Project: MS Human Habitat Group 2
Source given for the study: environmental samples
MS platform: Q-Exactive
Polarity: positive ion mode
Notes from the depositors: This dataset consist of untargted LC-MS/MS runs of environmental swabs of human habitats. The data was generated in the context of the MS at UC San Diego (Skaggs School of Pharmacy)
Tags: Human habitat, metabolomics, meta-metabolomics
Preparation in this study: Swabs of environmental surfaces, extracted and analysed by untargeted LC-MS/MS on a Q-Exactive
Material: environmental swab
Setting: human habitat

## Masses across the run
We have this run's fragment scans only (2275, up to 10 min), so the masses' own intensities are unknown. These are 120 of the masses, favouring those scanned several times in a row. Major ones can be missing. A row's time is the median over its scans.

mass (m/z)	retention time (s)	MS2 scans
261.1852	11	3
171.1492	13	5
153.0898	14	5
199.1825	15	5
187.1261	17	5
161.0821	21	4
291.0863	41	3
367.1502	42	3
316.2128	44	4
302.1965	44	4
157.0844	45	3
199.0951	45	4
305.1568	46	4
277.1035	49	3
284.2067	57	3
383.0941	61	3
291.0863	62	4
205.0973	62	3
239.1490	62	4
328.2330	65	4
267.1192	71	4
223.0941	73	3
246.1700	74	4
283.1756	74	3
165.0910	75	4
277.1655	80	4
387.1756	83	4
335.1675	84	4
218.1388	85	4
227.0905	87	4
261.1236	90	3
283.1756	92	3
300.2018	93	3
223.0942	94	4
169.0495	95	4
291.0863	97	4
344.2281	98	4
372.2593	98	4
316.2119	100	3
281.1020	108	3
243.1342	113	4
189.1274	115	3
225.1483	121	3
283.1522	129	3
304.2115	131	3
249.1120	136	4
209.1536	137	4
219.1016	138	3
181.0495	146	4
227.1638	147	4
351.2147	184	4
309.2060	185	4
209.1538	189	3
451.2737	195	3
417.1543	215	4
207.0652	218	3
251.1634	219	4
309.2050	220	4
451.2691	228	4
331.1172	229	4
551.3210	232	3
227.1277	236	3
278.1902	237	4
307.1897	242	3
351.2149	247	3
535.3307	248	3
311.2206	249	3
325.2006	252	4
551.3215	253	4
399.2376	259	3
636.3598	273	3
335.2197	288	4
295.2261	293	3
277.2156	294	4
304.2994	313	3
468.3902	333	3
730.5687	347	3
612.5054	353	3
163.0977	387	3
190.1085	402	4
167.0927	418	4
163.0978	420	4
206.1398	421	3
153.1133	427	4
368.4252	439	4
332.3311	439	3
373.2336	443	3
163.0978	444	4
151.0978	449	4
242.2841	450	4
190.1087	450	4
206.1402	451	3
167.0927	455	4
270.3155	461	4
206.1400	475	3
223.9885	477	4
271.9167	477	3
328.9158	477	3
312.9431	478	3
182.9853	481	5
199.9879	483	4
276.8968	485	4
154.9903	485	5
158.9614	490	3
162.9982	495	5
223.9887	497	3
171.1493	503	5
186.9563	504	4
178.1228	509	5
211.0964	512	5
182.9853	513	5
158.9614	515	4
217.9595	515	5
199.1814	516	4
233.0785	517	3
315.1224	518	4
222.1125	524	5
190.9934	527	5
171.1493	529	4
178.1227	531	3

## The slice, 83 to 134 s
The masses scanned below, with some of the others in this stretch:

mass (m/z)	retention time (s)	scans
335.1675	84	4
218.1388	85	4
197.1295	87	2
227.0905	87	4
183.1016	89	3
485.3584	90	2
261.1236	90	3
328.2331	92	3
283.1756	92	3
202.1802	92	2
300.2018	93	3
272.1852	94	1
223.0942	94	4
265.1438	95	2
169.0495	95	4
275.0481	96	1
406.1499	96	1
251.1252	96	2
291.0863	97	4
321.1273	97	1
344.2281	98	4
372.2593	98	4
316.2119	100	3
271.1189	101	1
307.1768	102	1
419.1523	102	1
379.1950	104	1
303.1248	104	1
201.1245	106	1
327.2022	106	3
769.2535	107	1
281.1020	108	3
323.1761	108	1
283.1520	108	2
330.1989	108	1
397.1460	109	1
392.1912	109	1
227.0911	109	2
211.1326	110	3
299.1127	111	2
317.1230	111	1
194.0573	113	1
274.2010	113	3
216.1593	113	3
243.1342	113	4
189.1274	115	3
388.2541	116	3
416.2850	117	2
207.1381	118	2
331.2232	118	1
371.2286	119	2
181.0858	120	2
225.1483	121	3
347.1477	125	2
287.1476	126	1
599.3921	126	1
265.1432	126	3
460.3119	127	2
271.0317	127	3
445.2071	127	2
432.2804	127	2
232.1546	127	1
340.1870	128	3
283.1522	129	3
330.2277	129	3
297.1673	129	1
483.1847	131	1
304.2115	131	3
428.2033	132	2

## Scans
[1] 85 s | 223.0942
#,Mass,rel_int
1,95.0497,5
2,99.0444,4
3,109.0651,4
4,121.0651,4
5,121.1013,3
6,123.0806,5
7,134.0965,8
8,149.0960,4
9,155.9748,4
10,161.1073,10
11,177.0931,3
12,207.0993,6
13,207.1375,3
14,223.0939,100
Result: C10H16NaO4+; most likely C10H16O4 as [M+Na]+. No structure assigned.

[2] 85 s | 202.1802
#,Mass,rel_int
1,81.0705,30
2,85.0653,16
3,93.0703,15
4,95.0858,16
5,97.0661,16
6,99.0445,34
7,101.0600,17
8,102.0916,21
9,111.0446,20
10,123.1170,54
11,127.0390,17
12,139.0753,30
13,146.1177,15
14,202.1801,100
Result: The ion is C11H24NO2+.

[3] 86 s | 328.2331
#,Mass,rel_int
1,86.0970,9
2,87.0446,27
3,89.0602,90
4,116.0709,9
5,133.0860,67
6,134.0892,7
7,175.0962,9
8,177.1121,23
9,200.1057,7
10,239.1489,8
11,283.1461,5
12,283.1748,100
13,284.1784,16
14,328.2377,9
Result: [M+NH4]+ of C14H30O7; best candidate, uncertain: CCOCCOCCOCCOCCOCCOCCO. Likely class: Organooxygen compounds.
Possible structures for C14H30O7 [M+NH4]+ (probability): CCOCCOCCOCCOCCOCCOCCO (0.59); not listed (0.41)
Annotated peaks: 283.1748 = C12H27O7+ (loss of C2H7N); 239.1489 = C10H23O6+ (loss of C4H11NO); 177.1121 = C8H17O4+; 175.0962 = C8H15O4+; 133.0860 = C6H13O3+; 89.0602 = C4H9O2+; 87.0446 = C4H7O2+

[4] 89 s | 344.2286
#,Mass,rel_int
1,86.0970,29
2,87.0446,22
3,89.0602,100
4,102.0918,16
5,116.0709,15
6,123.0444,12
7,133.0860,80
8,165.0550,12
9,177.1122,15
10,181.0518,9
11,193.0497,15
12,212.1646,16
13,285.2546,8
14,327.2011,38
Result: Ion formula probably C14H34NO8+.
Annotated peaks: 327.2011 = C14H31O8+ (loss of NH3); 212.1646 = C12H22NO2+; 177.1122 = C8H17O4+; 165.0550 = C9H9O3+; 133.0860 = C6H13O3+; 123.0444 = C7H7O2+; 89.0602 = C4H9O2+; 87.0446 = C4H7O2+

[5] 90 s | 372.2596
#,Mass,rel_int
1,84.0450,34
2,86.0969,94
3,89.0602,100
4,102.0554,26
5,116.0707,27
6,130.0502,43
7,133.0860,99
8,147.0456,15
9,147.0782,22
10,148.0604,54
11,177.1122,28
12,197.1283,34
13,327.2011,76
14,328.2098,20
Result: Ion formula probably C16H38NO8+. This scan alone may not settle the call.
Annotated peaks: 327.2011 = C14H31O8+ (loss of C2H7N); 177.1122 = C8H17O4+; 133.0860 = C6H13O3+; 89.0602 = C4H9O2+

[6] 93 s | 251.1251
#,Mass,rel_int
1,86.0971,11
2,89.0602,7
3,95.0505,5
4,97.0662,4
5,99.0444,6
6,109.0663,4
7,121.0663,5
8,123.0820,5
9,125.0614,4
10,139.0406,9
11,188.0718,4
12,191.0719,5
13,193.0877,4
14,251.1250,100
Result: By mass alone: 99.0444 C5H7O2+, 89.0602 C4H9O2+, 86.0971 C5H12N+.

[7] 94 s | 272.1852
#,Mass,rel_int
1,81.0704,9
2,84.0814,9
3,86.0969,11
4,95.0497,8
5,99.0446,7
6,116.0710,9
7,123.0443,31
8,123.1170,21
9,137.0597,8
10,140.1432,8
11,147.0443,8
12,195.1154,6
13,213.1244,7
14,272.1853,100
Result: C14H26NO4+; most likely C14H25NO4 as [M+H]+. No structure assigned.
Possible structures for C14H25NO4 [M+H]+ (probability): CC1(C)CC(OC(=O)CCCC(=O)O)CC(C)(C)N1 (0.11); not listed (0.89)
Annotated peaks: 272.1853 = C14H26NO4+ precursor; 147.0443 = C9H7O2+; 140.1432 = C9H18N+; 137.0597 = C8H9O2+; 123.1170 = C9H15+; 123.0443 = C7H7O2+; 116.0710 = C5H10NO2+; 99.0446 = C5H7O2+; 95.0497 = C6H7O+; 86.0969 = C5H12N+; 84.0814 = C5H10N+; 81.0704 = C6H9+

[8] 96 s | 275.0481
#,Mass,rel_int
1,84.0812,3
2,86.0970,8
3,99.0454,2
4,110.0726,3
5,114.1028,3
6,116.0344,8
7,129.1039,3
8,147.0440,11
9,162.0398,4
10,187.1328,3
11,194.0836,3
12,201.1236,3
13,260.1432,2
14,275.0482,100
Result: [M+H]+ of C13H10N2O3S; best candidate, uncertain: Ensulizole, O=S(=O)(O)c1ccc2nc(-c3ccccc3)[nH]c2c1.

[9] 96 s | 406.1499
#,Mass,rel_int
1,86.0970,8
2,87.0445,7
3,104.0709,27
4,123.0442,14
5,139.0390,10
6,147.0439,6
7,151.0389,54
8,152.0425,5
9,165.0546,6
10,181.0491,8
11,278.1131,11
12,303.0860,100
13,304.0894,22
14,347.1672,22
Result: C20H24NO8+; most likely C20H23NO8 as [M+H]+. No structure assigned.
Possible structures for C20H23NO8 [M+H]+ (probability): O=C(O)CCCNCc1c(O)cc(O)c2c1OC(c1ccc(O)c(O)c1)C(O)C2 (in silico) (0.14); not listed (0.86)
Annotated peaks: 303.0860 = C16H15O6+; 181.0491 = C9H9O4+; 165.0546 = C9H9O3+; 151.0389 = C8H7O3+; 147.0439 = C9H7O2+; 139.0390 = C7H7O3+; 123.0442 = C7H7O2+; 104.0709 = C4H10NO2+; 87.0445 = C4H7O2+; 86.0970 = C5H12N+

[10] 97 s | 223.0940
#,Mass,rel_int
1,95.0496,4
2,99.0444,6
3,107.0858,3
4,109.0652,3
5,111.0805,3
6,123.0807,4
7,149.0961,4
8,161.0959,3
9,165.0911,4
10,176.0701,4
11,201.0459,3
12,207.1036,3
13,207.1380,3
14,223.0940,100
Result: By mass alone: 111.0805 C7H11O+, 109.0652 C7H9O+, 107.0858 C8H11+, 99.0444 C5H7O2+, 95.0496 C6H7O+.

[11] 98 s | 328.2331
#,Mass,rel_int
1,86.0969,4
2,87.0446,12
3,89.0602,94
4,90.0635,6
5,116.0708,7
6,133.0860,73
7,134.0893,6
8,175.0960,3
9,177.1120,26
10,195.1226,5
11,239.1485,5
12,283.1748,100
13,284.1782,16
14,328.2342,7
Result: [M+NH4]+ of C14H30O7; best candidate, uncertain: CCOCCOCCOCCOCCOCCOCCO.
Possible structures for C14H30O7 [M+NH4]+ (probability): CCOCCOCCOCCOCCOCCOCCO (0.61); not listed (0.39)
Annotated peaks: 328.2342 = C14H34NO7+ precursor; 283.1748 = C12H27O7+ (loss of C2H7N); 239.1485 = C10H23O6+ (loss of C4H11NO); 195.1226 = C8H19O5+; 177.1120 = C8H17O4+; 133.0860 = C6H13O3+; 89.0602 = C4H9O2+; 87.0446 = C4H7O2+

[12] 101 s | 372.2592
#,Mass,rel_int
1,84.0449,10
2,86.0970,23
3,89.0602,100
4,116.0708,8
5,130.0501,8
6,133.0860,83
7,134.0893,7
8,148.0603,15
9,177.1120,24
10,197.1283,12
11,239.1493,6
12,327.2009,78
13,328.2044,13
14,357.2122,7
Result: Ion formula probably C16H38NO8+.
Annotated peaks: 327.2009 = C14H31O8+ (loss of C2H7N); 239.1493 = C10H23O6+; 177.1120 = C8H17O4+; 133.0860 = C6H13O3+; 89.0602 = C4H9O2+

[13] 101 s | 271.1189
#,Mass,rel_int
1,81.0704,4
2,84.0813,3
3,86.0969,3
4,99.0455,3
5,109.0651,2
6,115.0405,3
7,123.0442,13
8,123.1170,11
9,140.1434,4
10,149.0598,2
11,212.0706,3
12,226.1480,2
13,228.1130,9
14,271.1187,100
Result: Ranked ion formulas (unconfirmed): C14H15N4O2+, score 0.64. Top candidate: [M+H]+ of C14H14N4O2. Under C14H15N4O2+: peaks explained: 228.1130 C13H14N3O+, 212.0706 C13H10NO2+, 149.0598 C9H9O2+, 123.0442 C7H7O2+, 109.0651 C7H9O+, 84.0813 C5H10N+, 81.0704 C6H9+. Precursor loses HNCO to 228.1130.

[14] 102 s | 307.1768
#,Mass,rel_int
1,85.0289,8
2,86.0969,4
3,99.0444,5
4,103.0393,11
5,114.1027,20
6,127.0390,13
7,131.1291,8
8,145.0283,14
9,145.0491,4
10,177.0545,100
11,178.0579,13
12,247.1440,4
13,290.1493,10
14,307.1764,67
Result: C15H23N4O3+; most likely C15H22N4O3 as [M+H]+. No structure assigned.
Annotated peaks: 307.1764 = C15H23N4O3+ precursor; 290.1493 = C15H20N3O3+ (loss of NH3); 177.0545 = C10H9O3+; 145.0283 = C9H5O2+; 131.1291 = C5H15N4+; 127.0390 = C6H7O3+; 114.1027 = C5H12N3+; 103.0393 = C4H7O3+; 99.0444 = C5H7O2+; 85.0289 = C4H5O2+

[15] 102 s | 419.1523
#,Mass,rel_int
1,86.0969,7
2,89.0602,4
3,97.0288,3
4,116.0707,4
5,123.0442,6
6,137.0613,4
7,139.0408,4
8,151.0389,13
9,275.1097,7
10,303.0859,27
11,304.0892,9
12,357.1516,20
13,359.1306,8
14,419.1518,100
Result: Precursor loses C2H4O2 to 359.1306. By mass alone: 123.0442 C7H7O2+, 116.0707 C5H10NO2+, 97.0288 C5H5O2+, 89.0602 C4H9O2+, 86.0969 C5H12N+.

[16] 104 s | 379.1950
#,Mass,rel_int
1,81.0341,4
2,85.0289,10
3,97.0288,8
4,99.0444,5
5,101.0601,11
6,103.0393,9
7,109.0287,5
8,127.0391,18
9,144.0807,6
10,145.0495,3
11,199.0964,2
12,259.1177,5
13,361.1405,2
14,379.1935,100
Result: By mass alone: 144.0807 C10H10N+, 127.0391 C6H7O3+, 109.0287 C6H5O2+, 103.0393 C4H7O3+, 101.0601 C5H9O2+, 99.0444 C5H7O2+, 97.0288 C5H5O2+, 85.0289 C4H5O2+, 81.0341 C5H5O+.

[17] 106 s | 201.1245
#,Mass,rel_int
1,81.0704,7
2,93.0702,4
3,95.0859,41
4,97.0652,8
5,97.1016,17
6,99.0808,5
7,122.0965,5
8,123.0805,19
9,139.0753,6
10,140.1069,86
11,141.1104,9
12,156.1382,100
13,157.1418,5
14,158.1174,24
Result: Ion formula probably C9H17N2O3+. This spectrum alone may not be enough to confirm it.
Annotated peaks: 158.1174 = C8H16NO2+ (loss of HNCO); 140.1069 = C8H14NO+ (loss of CH3NO2); 139.0753 = C8H11O2+ (loss of CH6N2O); 122.0965 = C8H12N+ (loss of CH5NO3); 99.0808 = C6H11O+; 97.1016 = C7H13+; 97.0652 = C6H9O+; 95.0859 = C7H11+; 93.0702 = C7H9+; 81.0704 = C6H9+

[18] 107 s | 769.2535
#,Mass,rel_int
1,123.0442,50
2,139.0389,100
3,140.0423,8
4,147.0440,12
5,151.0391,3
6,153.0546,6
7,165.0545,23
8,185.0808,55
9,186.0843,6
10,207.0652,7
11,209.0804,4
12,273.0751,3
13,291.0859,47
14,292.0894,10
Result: Ion formula probably C35H45O19+.
Annotated peaks: 291.0859 = C15H15O6+; 207.0652 = C11H11O4+; 185.0808 = C9H13O4+; 165.0545 = C9H9O3+; 153.0546 = C8H9O3+; 147.0440 = C9H7O2+; 139.0389 = C7H7O3+; 123.0442 = C7H7O2+

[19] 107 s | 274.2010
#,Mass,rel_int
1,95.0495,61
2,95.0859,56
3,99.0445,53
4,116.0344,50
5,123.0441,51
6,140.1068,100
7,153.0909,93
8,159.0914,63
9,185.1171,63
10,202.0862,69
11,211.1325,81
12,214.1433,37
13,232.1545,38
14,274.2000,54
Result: Ion formula probably C14H28NO4+.
Annotated peaks: 274.2000 = C14H28NO4+ precursor; 232.1545 = C11H22NO4+ (loss of C3H6); 214.1433 = C11H20NO3+ (loss of C3H8O); 211.1325 = C12H19O3+; 185.1171 = C10H17O3+ (loss of C4H11NO); 140.1068 = C8H14NO+; 123.0441 = C7H7O2+; 116.0344 = C4H6NO3+; 99.0445 = C5H7O2+; 95.0859 = C7H11+; 95.0495 = C6H7O+

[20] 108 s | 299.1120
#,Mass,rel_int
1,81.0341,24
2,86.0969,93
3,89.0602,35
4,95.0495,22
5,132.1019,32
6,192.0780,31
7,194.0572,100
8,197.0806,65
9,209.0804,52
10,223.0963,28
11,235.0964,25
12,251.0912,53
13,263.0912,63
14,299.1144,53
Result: Precursor loses 2 H2O to 263.0912, CH2O2 + H2O to 235.0964. By mass alone: 95.0495 C6H7O+, 89.0602 C4H9O2+, 86.0969 C5H12N+, 81.0341 C5H5O+.

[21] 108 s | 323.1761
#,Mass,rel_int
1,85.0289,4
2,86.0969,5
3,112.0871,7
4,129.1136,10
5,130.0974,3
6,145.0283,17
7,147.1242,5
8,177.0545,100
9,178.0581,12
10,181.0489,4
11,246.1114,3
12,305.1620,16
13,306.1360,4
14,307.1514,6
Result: By mass alone: 147.1242 C5H15N4O+, 86.0969 C5H12N+.

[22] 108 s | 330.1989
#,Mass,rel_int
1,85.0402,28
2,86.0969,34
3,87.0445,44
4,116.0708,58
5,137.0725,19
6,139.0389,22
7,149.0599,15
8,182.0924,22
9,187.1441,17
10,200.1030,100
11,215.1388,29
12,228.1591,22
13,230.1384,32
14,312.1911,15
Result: By mass alone: 116.0708 C5H10NO2+, 87.0445 C4H7O2+, 86.0969 C5H12N+, 85.0402 C3H5N2O+.

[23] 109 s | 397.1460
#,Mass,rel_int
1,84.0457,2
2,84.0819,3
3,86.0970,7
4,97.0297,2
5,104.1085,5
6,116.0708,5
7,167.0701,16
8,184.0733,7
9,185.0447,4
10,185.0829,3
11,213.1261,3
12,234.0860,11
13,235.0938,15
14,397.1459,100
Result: Precursor loses C6H10O5 to 235.0938. By mass alone: 116.0708 C5H10NO2+, 86.0970 C5H12N+.

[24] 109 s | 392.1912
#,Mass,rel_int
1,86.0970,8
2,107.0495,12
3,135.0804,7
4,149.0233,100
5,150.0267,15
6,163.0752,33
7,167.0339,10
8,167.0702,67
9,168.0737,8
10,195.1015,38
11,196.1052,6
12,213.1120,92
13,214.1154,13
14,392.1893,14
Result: Tentatively Dihydrosyringin, COc1cc(CCCO)cc(OC)c1OC1OC(CO)C(O)C(O)C1O or a related isomer (C17H26O9, [M+NH4]+). Likely class: Organooxygen compounds.
Annotated peaks: 392.1893 = C17H30NO9+ precursor; 213.1120 = C11H17O4+; 195.1015 = C11H15O3+; 167.0702 = C9H11O3+; 167.0339 = C8H7O4+; 163.0752 = C10H11O2+; 149.0233 = C8H5O3+; 135.0804 = C9H11O+; 107.0495 = C7H7O+

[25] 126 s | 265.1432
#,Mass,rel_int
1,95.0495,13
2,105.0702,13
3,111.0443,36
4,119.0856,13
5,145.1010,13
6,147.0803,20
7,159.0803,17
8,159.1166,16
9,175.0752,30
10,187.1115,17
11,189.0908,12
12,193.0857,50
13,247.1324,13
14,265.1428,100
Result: The ion is C15H21O4+.
Annotated peaks: 265.1428 = C15H21O4+ precursor; 247.1324 = C15H19O3+ (loss of H2O); 193.0857 = C11H13O3+ (loss of C4H8O); 189.0908 = C12H13O2+ (loss of C3H8O2); 187.1115 = C13H15O+ (loss of C2H6O3); 175.0752 = C11H11O2+ (loss of C4H10O2); 159.1166 = C12H15+; 159.0803 = C11H11O+; 147.0803 = C10H11O+; 145.1010 = C11H13+; 119.0856 = C9H11+; 111.0443 = C6H7O2+; 105.0702 = C8H9+; 95.0495 = C6H7O+

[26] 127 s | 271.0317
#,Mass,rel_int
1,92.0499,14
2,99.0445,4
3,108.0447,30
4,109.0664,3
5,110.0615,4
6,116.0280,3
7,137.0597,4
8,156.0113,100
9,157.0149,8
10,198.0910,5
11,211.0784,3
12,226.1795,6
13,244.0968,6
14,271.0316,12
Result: C9H10N4O2S2, [M+H]+: sulfamethizole or an isomer (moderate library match). Cc1nnc(NS(=O)(=O)c2ccc(N)cc2)s1.
Annotated peaks: 271.0316 = C9H11N4O2S2+ precursor; 156.0113 = C6H6NO2S+; 116.0280 = C3H6N3S+; 108.0447 = C6H6NO+; 92.0499 = C6H6N+

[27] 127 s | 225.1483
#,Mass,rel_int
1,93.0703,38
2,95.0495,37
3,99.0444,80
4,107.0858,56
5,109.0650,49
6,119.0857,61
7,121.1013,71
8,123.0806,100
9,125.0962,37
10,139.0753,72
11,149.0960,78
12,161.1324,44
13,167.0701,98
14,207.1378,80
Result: C13H21O3+; most likely C13H20O3 as [M+H]+. No structure assigned.
Annotated peaks: 207.1378 = C13H19O2+ (loss of H2O); 167.0701 = C9H11O3+ (loss of C4H10); 161.1324 = C12H17+ (loss of CH2O2 + H2O); 149.0960 = C10H13O+ (loss of C3H8O2); 139.0753 = C8H11O2+ (loss of C5H10O); 121.1013 = C9H13+; 119.0857 = C9H11+; 109.0650 = C7H9O+; 107.0858 = C8H11+; 99.0444 = C5H7O2+; 95.0495 = C6H7O+; 93.0703 = C7H9+

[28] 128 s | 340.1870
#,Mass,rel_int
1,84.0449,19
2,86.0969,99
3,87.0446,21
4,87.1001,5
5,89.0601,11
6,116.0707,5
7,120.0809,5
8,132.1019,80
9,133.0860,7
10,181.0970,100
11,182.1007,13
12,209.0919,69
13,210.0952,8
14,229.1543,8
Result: C16H26N3O5+; most likely C16H25N3O5 as [M+H]+. No structure assigned.
Possible structures for C16H25N3O5 [M+H]+ (probability): CC(C)CC(NC(=O)C1CCCN1C(=O)C1CCC(=O)N1)C(=O)O (in silico) (0.08); CCC(C)C(NC(=O)C1CCCN1C(=O)C1CCC(=O)N1)C(=O)O (in silico) (0.06); not listed (0.86)
Annotated peaks: 229.1543 = C11H21N2O3+; 209.0919 = C10H13N2O3+; 181.0970 = C9H13N2O2+; 133.0860 = C6H13O3+; 132.1019 = C6H14NO2+; 120.0809 = C8H10N+; 116.0707 = C5H10NO2+; 89.0601 = C4H9O2+; 87.0446 = C4H7O2+; 86.0969 = C5H12N+; 84.0449 = C4H6NO+

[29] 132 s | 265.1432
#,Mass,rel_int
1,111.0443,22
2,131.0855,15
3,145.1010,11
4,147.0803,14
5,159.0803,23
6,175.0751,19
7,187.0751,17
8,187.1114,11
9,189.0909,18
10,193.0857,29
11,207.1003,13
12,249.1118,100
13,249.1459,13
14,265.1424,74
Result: The ion is C15H21O4+.
Annotated peaks: 265.1424 = C15H21O4+ precursor; 249.1118 = C14H17O4+ (loss of CH4); 193.0857 = C11H13O3+ (loss of C4H8O); 189.0909 = C12H13O2+ (loss of C3H8O2); 187.1114 = C13H15O+ (loss of C2H6O3); 187.0751 = C12H11O2+; 175.0751 = C11H11O2+ (loss of C4H10O2); 159.0803 = C11H11O+; 147.0803 = C10H11O+; 145.1010 = C11H13+; 131.0855 = C10H11+; 111.0443 = C6H7O2+

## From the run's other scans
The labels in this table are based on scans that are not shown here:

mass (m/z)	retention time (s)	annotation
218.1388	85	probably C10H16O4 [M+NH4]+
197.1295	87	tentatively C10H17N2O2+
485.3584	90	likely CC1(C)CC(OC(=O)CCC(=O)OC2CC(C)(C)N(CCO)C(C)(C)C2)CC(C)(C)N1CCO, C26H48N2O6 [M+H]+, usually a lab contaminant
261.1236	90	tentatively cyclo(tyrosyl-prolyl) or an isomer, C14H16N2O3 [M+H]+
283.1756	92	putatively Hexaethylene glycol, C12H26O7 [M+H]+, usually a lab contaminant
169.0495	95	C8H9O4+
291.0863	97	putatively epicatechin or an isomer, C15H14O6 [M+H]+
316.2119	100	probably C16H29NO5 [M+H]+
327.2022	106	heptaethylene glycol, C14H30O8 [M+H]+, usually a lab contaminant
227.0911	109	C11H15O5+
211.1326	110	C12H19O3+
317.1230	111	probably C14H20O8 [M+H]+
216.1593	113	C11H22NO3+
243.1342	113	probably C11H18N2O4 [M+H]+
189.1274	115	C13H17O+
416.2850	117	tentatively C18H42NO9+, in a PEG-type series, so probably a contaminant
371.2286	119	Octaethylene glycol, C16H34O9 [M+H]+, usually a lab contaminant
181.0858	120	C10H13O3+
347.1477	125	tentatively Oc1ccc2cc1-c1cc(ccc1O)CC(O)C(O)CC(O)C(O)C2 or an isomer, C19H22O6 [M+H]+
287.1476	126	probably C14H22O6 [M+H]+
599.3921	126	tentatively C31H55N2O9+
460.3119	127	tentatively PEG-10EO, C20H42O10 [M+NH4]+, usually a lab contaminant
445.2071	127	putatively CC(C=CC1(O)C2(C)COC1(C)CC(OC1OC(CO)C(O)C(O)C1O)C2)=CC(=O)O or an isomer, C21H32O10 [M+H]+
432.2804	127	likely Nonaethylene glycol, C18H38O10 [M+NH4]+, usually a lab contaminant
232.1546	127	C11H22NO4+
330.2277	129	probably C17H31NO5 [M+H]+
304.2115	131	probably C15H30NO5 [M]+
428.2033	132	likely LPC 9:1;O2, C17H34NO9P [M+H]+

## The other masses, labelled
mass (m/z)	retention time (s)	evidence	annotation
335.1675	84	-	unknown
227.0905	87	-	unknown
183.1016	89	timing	probably [M+H-H2O]+ of the molecule that gives 218.1388 (C10H16O4)
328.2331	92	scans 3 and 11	tentatively CCOCCOCCOCCOCCOCCOCCO, C14H30O7 [M+NH4]+, usually a lab contaminant
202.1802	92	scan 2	probably C11H24NO2+
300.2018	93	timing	probably [M+NH4]+ of the molecule that gives 283.1756 (putatively Hexaethylene glycol), usually a lab contaminant
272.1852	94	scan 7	probably C14H25NO4 [M+H]+
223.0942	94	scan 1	probably C10H16O4 [M+Na]+
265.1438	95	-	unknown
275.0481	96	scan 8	tentatively Ensulizole, C13H10N2O3S [M+H]+, usually a lab contaminant
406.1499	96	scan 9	probably C20H23NO8 [M+H]+
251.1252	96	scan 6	unknown
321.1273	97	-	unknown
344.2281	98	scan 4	tentatively C14H34NO8+
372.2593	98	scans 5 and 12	tentatively C16H38NO8+, in a PEG-type series, so probably a contaminant
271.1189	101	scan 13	unknown
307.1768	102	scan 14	probably C15H22N4O3 [M+H]+
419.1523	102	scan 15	unknown
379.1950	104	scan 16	unknown
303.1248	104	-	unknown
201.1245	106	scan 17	tentatively C9H17N2O3+
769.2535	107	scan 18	tentatively C35H45O19+
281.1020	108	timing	probably [M+H-2H2O]+ of the molecule that gives 317.1230 (C14H20O8)
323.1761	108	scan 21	unknown
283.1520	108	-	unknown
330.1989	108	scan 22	unknown
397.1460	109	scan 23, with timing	probably [M+Na]+ of the molecule that gives 392.1912 (tentatively Dihydrosyringin or an isomer)
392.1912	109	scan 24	tentatively Dihydrosyringin or an isomer, C17H26O9 [M+NH4]+
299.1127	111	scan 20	unknown
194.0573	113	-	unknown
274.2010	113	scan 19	tentatively C14H28NO4+
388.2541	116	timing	probably [M+NH4]+ of the molecule that gives 371.2286 (Octaethylene glycol), usually a lab contaminant
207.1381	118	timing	probably [M+H-H2O]+ of the molecule that gives 225.1483 (C13H20O3)
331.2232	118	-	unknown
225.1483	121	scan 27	probably C13H20O3 [M+H]+
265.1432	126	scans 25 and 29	C15H21O4+
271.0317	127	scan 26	tentatively sulfamethizole or an isomer, C9H10N4O2S2 [M+H]+, often an added standard
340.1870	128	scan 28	probably C16H25N3O5 [M+H]+
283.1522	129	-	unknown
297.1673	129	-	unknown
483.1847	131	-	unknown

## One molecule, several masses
- At 85 s, 2 masses probably come from one molecule, C10H16O4: 218.1388 [M+NH4]+ and 183.1016 [M+H-H2O]+.
- At 92 s, 2 masses probably come from one molecule, putatively Hexaethylene glycol (C12H26O7), usually a lab contaminant: 283.1756 [M+H]+ and 300.2018 [M+NH4]+.
- At 109 s, 2 masses probably come from one molecule, tentatively Dihydrosyringin or an isomer (C17H26O9): 392.1912 [M+NH4]+ and 397.1460 [M+Na]+.
- At 111 s, 2 masses probably come from one molecule, C14H20O8: 317.1230 [M+H]+ and 281.1020 [M+H-2H2O]+.
- At 119 s, 2 masses probably come from one molecule, Octaethylene glycol (C16H34O9), usually a lab contaminant: 371.2286 [M+H]+ and 388.2541 [M+NH4]+.
- At 121 s, 2 masses probably come from one molecule, C13H20O3: 225.1483 [M+H]+ and 207.1381 [M+H-H2O]+.